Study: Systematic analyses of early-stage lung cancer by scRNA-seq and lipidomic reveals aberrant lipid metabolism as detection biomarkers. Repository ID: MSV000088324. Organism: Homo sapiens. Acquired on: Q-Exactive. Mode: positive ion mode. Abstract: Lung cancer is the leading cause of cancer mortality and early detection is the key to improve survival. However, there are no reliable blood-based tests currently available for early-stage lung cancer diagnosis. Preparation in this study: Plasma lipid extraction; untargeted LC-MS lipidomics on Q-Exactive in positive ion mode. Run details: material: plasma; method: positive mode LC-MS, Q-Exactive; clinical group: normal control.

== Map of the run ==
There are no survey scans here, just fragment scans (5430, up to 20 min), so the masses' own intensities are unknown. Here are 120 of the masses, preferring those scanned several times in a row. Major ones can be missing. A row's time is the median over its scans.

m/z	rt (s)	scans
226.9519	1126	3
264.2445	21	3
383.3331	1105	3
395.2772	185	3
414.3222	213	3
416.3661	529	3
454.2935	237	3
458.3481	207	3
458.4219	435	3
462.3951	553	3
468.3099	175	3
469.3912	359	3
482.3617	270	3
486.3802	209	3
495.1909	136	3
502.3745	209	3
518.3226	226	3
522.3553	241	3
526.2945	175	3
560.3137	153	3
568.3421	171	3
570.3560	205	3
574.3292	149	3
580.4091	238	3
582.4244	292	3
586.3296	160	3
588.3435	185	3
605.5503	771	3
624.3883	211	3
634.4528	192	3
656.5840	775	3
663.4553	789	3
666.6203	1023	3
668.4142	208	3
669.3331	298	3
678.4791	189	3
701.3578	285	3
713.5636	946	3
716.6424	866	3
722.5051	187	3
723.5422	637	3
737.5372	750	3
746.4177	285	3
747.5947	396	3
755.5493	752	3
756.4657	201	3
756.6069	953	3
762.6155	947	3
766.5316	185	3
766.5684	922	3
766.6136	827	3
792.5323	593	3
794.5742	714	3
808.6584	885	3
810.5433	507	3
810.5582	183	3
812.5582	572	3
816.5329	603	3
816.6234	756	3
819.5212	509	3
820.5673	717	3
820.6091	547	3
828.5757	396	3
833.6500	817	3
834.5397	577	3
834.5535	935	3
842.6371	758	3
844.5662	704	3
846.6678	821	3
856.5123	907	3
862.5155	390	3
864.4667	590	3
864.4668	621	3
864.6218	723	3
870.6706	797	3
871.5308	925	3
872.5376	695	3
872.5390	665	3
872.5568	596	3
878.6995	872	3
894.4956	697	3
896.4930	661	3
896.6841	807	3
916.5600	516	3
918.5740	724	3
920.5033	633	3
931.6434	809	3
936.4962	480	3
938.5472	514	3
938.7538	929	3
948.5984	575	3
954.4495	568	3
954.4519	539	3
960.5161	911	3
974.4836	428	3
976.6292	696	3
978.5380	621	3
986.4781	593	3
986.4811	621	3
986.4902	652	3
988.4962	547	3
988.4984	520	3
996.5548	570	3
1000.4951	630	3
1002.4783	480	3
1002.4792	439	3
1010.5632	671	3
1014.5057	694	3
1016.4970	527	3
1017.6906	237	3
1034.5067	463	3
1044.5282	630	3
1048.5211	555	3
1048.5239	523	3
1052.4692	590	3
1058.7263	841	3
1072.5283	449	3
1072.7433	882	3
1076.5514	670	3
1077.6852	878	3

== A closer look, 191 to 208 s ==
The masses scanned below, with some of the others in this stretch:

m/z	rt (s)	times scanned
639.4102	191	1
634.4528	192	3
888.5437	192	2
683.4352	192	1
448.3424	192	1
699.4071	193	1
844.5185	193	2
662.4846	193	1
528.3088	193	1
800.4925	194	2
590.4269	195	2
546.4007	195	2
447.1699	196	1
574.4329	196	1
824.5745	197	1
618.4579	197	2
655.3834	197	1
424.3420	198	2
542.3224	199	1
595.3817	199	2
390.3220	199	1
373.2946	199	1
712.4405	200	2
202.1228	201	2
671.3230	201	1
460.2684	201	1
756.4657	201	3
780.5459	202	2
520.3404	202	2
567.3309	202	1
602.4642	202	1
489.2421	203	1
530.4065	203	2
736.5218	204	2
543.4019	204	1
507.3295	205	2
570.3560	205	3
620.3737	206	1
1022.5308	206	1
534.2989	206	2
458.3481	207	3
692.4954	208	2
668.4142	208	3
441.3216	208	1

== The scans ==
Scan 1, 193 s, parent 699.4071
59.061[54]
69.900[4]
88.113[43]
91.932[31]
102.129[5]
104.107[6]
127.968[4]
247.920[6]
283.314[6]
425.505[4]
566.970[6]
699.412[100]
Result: Low-mass fragments fit 104.107 C5H14NO+, 102.129 C6H16N+, 88.113 C5H14N+, 59.061 C2H7N2+.

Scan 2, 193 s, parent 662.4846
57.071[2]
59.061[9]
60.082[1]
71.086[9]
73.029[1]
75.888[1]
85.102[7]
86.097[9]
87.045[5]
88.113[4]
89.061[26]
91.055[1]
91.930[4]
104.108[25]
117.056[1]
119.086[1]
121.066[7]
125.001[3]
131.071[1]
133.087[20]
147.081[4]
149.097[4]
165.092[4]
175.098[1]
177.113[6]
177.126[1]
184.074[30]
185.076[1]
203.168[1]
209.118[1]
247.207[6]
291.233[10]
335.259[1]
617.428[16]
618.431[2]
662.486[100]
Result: Mass differences fit C2H7N to 617.428. Low-mass fragments fit 104.108 C5H14NO+, 89.061 C4H9O2+, 88.113 C5H14N+, 87.045 C4H7O2+, 86.097 C5H12N+, 85.102 C6H13+, 71.086 C5H11+, 59.061 C2H7N2+, 57.071 C4H9+. Often a marker: 104.108 (choline), 89.061 (polyethylene glycol unit); isomers are possible.

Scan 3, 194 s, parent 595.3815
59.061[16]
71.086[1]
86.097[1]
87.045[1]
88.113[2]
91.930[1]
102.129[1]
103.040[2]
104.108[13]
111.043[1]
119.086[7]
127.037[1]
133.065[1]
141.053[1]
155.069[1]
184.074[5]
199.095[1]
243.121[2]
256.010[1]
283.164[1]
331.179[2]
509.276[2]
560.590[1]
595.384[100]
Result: Tentative composition C31H56NaO9+. Another ion of the same compound would help confirm this.

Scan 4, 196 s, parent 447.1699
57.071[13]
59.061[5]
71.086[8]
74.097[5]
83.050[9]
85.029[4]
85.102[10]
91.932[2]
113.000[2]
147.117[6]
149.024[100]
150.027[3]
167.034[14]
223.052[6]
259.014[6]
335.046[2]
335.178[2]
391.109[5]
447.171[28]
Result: Low-mass fragments fit 85.102 C6H13+, 71.086 C5H11+, 57.071 C4H9+.

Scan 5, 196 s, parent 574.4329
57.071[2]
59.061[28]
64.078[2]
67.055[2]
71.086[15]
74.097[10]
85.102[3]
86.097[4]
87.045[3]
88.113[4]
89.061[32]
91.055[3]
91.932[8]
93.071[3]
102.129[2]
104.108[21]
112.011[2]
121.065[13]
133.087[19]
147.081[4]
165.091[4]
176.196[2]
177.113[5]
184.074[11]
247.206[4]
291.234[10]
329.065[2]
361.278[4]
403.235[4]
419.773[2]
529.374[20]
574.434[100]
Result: Low-mass fragments fit 104.108 C5H14NO+, 102.129 C6H16N+, 93.071 C7H9+, 91.055 C7H7+, 89.061 C4H9O2+, 88.113 C5H14N+, 87.045 C4H7O2+, 86.097 C5H12N+, 85.102 C6H13+, 74.097 C4H12N+, 71.086 C5H11+, 67.055 C5H7+, 59.061 C2H7N2+, 57.071 C4H9+. Often a marker: 104.108 (choline), 89.061 (polyethylene glycol unit); isomers are possible.

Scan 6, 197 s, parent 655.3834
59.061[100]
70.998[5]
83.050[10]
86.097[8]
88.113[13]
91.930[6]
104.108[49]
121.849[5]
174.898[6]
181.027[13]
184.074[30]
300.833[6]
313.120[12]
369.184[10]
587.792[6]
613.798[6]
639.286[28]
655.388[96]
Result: Low-mass fragments fit 104.108 C5H14NO+, 88.113 C5H14N+, 86.097 C5H12N+, 59.061 C2H7N2+. Often a marker: 104.108 (choline); isomers are possible.

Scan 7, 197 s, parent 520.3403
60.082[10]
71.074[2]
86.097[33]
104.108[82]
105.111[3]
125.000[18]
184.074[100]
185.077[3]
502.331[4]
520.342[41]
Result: Level 3: LPC 18:2 | C26H50NO7P | [M+H]+.
Annotated peaks:
- 60.082 C3H10N+
- 86.097 C5H12N+
- 104.108 C5H14NO+
- 125.000 C2H6O4P+
- 502.331 C26H49NO6P+ (loss of H2O)
- 520.342 C26H51NO7P+ precursor

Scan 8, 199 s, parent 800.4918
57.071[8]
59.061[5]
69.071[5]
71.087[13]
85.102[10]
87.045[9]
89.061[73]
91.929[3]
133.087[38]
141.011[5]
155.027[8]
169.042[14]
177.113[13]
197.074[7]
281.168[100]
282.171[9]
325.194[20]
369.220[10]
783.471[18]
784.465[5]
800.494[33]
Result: Mass differences fit NH3 to 783.471. Low-mass fragments fit 89.061 C4H9O2+, 87.045 C4H7O2+, 85.102 C6H13+, 71.087 C5H11+, 57.071 C4H9+. Often a marker: 89.061 (polyethylene glycol unit); isomers are possible.

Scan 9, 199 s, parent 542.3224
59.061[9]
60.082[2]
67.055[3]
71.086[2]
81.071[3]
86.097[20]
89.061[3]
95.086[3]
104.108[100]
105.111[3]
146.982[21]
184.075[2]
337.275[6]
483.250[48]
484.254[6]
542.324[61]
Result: Comes out with scan 7, and the two masses fit one molecule, C26H50NO7P, as [M+H]+ there and [M+Na]+ here. The ion is then C26H50NNaO7P+.
Annotated peaks:
- 86.097 C5H12N+
- 104.108 C5H14NO+
- 146.982 C2H5NaO4P+
- 483.250 C23H41NaO7P+ (loss of C3H9N)
- 542.324 C26H50NNaO7P+ precursor

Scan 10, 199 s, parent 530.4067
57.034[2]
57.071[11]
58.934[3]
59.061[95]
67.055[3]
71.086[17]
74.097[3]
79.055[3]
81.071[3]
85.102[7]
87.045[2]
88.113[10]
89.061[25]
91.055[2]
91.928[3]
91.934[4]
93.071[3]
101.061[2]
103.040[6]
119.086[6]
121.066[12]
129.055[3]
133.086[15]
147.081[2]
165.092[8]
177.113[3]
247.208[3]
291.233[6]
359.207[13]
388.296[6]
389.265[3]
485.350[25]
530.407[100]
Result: Tentative composition C29H56NO7+.
Annotated peaks:
- 57.071 C4H9+
- 71.086 C5H11+
- 85.102 C6H13+
- 103.040 C4H7O3+
- 119.086 C9H11+
- 121.066 C8H9O+
- 165.092 C10H13O2+
- 291.233 C19H31O2+
- 359.207 C18H31O7+
- 485.350 C27H49O7+ (loss of C2H7N)
- 530.407 C29H56NO7+ precursor

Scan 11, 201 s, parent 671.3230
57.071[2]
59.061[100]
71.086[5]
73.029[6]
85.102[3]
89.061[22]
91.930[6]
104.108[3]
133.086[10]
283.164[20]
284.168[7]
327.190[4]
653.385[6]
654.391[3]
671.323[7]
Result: Low-mass fragments fit 89.061 C4H9O2+, 73.029 C3H5O2+, 71.086 C5H11+, 59.061 C2H7N2+. Often a marker: 89.061 (polyethylene glycol unit); isomers are possible.

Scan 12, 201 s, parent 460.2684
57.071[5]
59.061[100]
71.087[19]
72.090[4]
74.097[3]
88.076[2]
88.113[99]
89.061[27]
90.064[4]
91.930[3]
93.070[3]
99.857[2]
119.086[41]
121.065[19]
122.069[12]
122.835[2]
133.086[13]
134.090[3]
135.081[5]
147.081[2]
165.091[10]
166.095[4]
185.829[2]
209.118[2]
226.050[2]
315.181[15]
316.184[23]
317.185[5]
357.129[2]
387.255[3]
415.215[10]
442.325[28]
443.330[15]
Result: Low-mass fragments fit 119.086 C9H11+, 89.061 C4H9O2+, 88.113 C5H14N+, 71.087 C5H11+, 59.061 C2H7N2+, 57.071 C4H9+. Often a marker: 89.061 (polyethylene glycol unit); isomers are possible.

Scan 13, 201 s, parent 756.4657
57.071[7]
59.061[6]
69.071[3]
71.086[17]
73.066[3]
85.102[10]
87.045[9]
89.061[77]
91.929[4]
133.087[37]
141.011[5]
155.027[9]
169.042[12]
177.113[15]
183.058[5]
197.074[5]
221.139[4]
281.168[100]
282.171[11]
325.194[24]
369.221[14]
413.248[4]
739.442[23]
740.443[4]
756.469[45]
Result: Mass differences fit NH3 to 739.442. Low-mass fragments fit 89.061 C4H9O2+, 87.045 C4H7O2+, 85.102 C6H13+, 71.086 C5H11+, 59.061 C2H7N2+, 57.071 C4H9+. Often a marker: 89.061 (polyethylene glycol unit); isomers are possible.

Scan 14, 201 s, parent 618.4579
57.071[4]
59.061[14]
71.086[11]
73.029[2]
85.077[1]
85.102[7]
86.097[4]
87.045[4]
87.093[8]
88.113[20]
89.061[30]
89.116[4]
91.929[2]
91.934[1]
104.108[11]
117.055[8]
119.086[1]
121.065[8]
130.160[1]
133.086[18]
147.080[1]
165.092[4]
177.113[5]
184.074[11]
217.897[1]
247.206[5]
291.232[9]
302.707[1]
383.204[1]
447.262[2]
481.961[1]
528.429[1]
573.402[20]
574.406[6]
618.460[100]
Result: Mass differences fit C2H7N to 573.402. Low-mass fragments fit 117.055 C5H9O3+, 104.108 C5H14NO+, 89.061 C4H9O2+, 88.113 C5H14N+, 87.093 C4H11N2+, 87.045 C4H7O2+, 86.097 C5H12N+, 85.102 C6H13+, 73.029 C3H5O2+, 71.086 C5H11+, 59.061 C2H7N2+, 57.071 C4H9+. Often a marker: 104.108 (choline), 89.061 (polyethylene glycol unit); isomers are possible.

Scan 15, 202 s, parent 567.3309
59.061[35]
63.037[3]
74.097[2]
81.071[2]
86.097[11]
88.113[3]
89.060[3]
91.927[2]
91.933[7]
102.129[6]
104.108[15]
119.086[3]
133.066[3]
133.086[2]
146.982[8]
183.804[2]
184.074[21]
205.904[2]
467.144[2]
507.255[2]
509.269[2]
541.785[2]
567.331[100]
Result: Low-mass fragments fit 119.086 C9H11+, 104.108 C5H14NO+, 102.129 C6H16N+, 89.060 C4H9O2+, 88.113 C5H14N+, 86.097 C5H12N+, 74.097 C4H12N+, 59.061 C2H7N2+. Often a marker: 104.108 (choline); isomers are possible.

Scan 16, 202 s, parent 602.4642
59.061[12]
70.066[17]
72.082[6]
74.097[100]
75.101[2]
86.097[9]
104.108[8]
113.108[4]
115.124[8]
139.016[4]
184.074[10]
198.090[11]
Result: Low-mass fragments fit 115.124 C6H15N2+, 104.108 C5H14NO+, 86.097 C5H12N+, 74.097 C4H12N+, 72.082 C4H10N+, 70.066 C4H8N+, 59.061 C2H7N2+. Often a marker: 70.066 (proline immonium); isomers are possible.

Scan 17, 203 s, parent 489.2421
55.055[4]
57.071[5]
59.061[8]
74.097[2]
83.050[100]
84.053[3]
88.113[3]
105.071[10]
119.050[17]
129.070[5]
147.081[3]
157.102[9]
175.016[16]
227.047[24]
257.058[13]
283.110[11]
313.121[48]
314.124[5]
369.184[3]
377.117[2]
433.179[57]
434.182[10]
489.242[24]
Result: Low-mass fragments fit 129.070 C10H9+, 105.071 C8H9+, 59.061 C2H7N2+, 57.071 C4H9+. Formula candidates: C26H37N2O5S+ 0.17.

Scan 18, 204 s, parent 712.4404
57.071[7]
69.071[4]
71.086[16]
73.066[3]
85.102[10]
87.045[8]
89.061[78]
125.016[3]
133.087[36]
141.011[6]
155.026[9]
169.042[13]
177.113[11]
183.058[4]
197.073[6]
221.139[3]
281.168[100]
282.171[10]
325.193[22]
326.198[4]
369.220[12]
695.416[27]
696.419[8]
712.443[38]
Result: Mass differences fit NH3 to 695.416. Formula candidates: C36H62N3O11+ 0.56; C34H67NO12P+ 0.13. The first would be C36H58N2O11 as [M+NH4]+. If C36H62N3O11+: assigned product ions: 695.416 C36H59N2O11+, 369.220 C22H29N2O3+, 325.193 C20H25N2O2+, 281.168 C18H21N2O+, 197.073 C12H9N2O+, 177.113 C8H17O4+, 133.087 C6H13O3+, 89.061 C4H9O2+, 87.045 C4H7O2+, 85.102 C6H13+, 71.086 C5H11+, 69.071 C5H9+, 57.071 C4H9+.

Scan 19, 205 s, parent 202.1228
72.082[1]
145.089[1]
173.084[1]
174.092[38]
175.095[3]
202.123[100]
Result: Tentatively 6-ethoxy-2,4-dimethylquinoline, CCOc1ccc2nc(C)cc(C)c2c1 (C13H15NO, [M+H]+).
Annotated peaks:
- 174.092 C11H12NO+ (loss of C2H4)
- 202.123 C13H16NO+ precursor
Candidates for C13H15NO [M+H]+, with the chance of each:
- 6-ethoxy-2,4-dimethylquinoline, CCOc1ccc2nc(C)cc(C)c2c1 0.66
- other 0.34

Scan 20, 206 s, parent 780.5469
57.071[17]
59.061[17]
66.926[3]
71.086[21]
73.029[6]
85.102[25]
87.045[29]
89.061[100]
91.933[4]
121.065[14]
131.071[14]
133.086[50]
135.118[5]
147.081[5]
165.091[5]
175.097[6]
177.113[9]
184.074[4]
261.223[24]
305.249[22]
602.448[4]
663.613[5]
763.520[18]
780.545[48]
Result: Tentative composition C40H78NO13+.
Annotated peaks:
- 57.071 C4H9+
- 71.086 C5H11+
- 73.029 C3H5O2+
- 85.102 C6H13+
- 87.045 C4H7O2+
- 89.061 C4H9O2+
- 121.065 C8H9O+
- 131.071 C6H11O3+
- 133.086 C6H13O3+
- 135.118 C10H15+
- 147.081 C10H11O+
- 165.091 C10H13O2+
- 175.097 C8H15O4+
- 177.113 C8H17O4+
- 261.223 C18H29O+
- 305.249 C20H33O2+
- 763.520 C40H75O13+ (loss of NH3)
- 780.545 C40H78NO13+ precursor

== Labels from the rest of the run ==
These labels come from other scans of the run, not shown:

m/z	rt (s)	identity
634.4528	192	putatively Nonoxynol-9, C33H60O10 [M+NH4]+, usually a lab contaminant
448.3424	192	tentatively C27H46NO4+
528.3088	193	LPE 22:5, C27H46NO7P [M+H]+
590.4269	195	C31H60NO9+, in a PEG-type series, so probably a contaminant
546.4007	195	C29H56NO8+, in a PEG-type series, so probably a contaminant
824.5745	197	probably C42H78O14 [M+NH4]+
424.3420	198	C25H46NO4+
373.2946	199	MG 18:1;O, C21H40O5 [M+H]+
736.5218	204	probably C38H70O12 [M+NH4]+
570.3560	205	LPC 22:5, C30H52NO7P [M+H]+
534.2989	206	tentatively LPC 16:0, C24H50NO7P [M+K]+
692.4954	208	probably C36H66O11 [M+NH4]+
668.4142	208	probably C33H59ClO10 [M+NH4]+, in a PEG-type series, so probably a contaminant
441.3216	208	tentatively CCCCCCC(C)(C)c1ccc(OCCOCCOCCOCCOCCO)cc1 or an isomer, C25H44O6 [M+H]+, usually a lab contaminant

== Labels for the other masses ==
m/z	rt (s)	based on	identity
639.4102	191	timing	probably [M+Na]+ of the molecule that gives 634.4528 (putatively Nonoxynol-9), usually a lab contaminant
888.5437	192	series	likely a PEG-type polymer or detergent, one of a series 44.026 Da apart in neutral mass
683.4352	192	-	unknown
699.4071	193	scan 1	unknown
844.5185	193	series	likely a PEG-type polymer or detergent, one of a series 44.026 Da apart in neutral mass
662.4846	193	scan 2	unknown
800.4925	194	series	likely a PEG-type polymer or detergent, one of a series 44.026 Da apart in neutral mass
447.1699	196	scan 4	unknown
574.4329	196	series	likely a PEG-type polymer or detergent, one of a series 44.026 Da apart in neutral mass
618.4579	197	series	likely a PEG-type polymer or detergent, one of a series 44.026 Da apart in neutral mass
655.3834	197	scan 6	unknown
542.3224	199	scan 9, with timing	probably [M+Na]+ of the molecule that gives 520.3404 (LPC 18:2)
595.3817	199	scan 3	tentatively C31H56NaO9+
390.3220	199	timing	probably [M+NH4]+ of the molecule that gives 373.2946 (MG 18:1;O)
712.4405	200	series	likely a PEG-type polymer or detergent, one of a series 44.026 Da apart in neutral mass
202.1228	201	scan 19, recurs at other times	tentatively 6-ethoxy-2,4-dimethylquinoline, C13H15NO [M+H]+ (perhaps background, or a peak's tail)
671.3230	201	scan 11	unknown
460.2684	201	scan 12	unknown
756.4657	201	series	likely a PEG-type polymer or detergent, one of a series 44.026 Da apart in neutral mass
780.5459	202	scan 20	tentatively C40H78NO13+
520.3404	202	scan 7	LPC 18:2, C26H50NO7P [M+H]+
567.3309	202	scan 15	unknown
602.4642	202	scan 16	unknown
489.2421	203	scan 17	unknown
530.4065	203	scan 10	tentatively C29H56NO7+, in a PEG-type series, so probably a contaminant
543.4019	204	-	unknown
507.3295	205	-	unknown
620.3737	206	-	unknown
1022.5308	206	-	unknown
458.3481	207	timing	probably [M+NH4]+ of the molecule that gives 441.3216 (tentatively CCCCCCC(C)(C)c1ccc(OCCOCCOCCOCCOCCO)cc1 or an isomer), usually a lab contaminant

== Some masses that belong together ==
- At 192 s, 2 masses probably come from one molecule, putatively Nonoxynol-9 (C33H60O10), usually a lab contaminant: 634.4528 [M+NH4]+ and 639.4102 [M+Na]+.
- At 199 s, 2 masses probably come from one molecule, MG 18:1;O (C21H40O5): 373.2946 [M+H]+ and 390.3220 [M+NH4]+.
- At 202 s, 2 masses probably come from one molecule, LPC 18:2 (C26H50NO7P): 520.3404 [M+H]+ and 542.3224 [M+Na]+.
- At 208 s, 2 masses probably come from one molecule, tentatively CCCCCCC(C)(C)c1ccc(OCCOCCOCCOCCOCCO)cc1 or an isomer (C25H44O6), usually a lab contaminant: 441.3216 [M+H]+ and 458.3481 [M+NH4]+.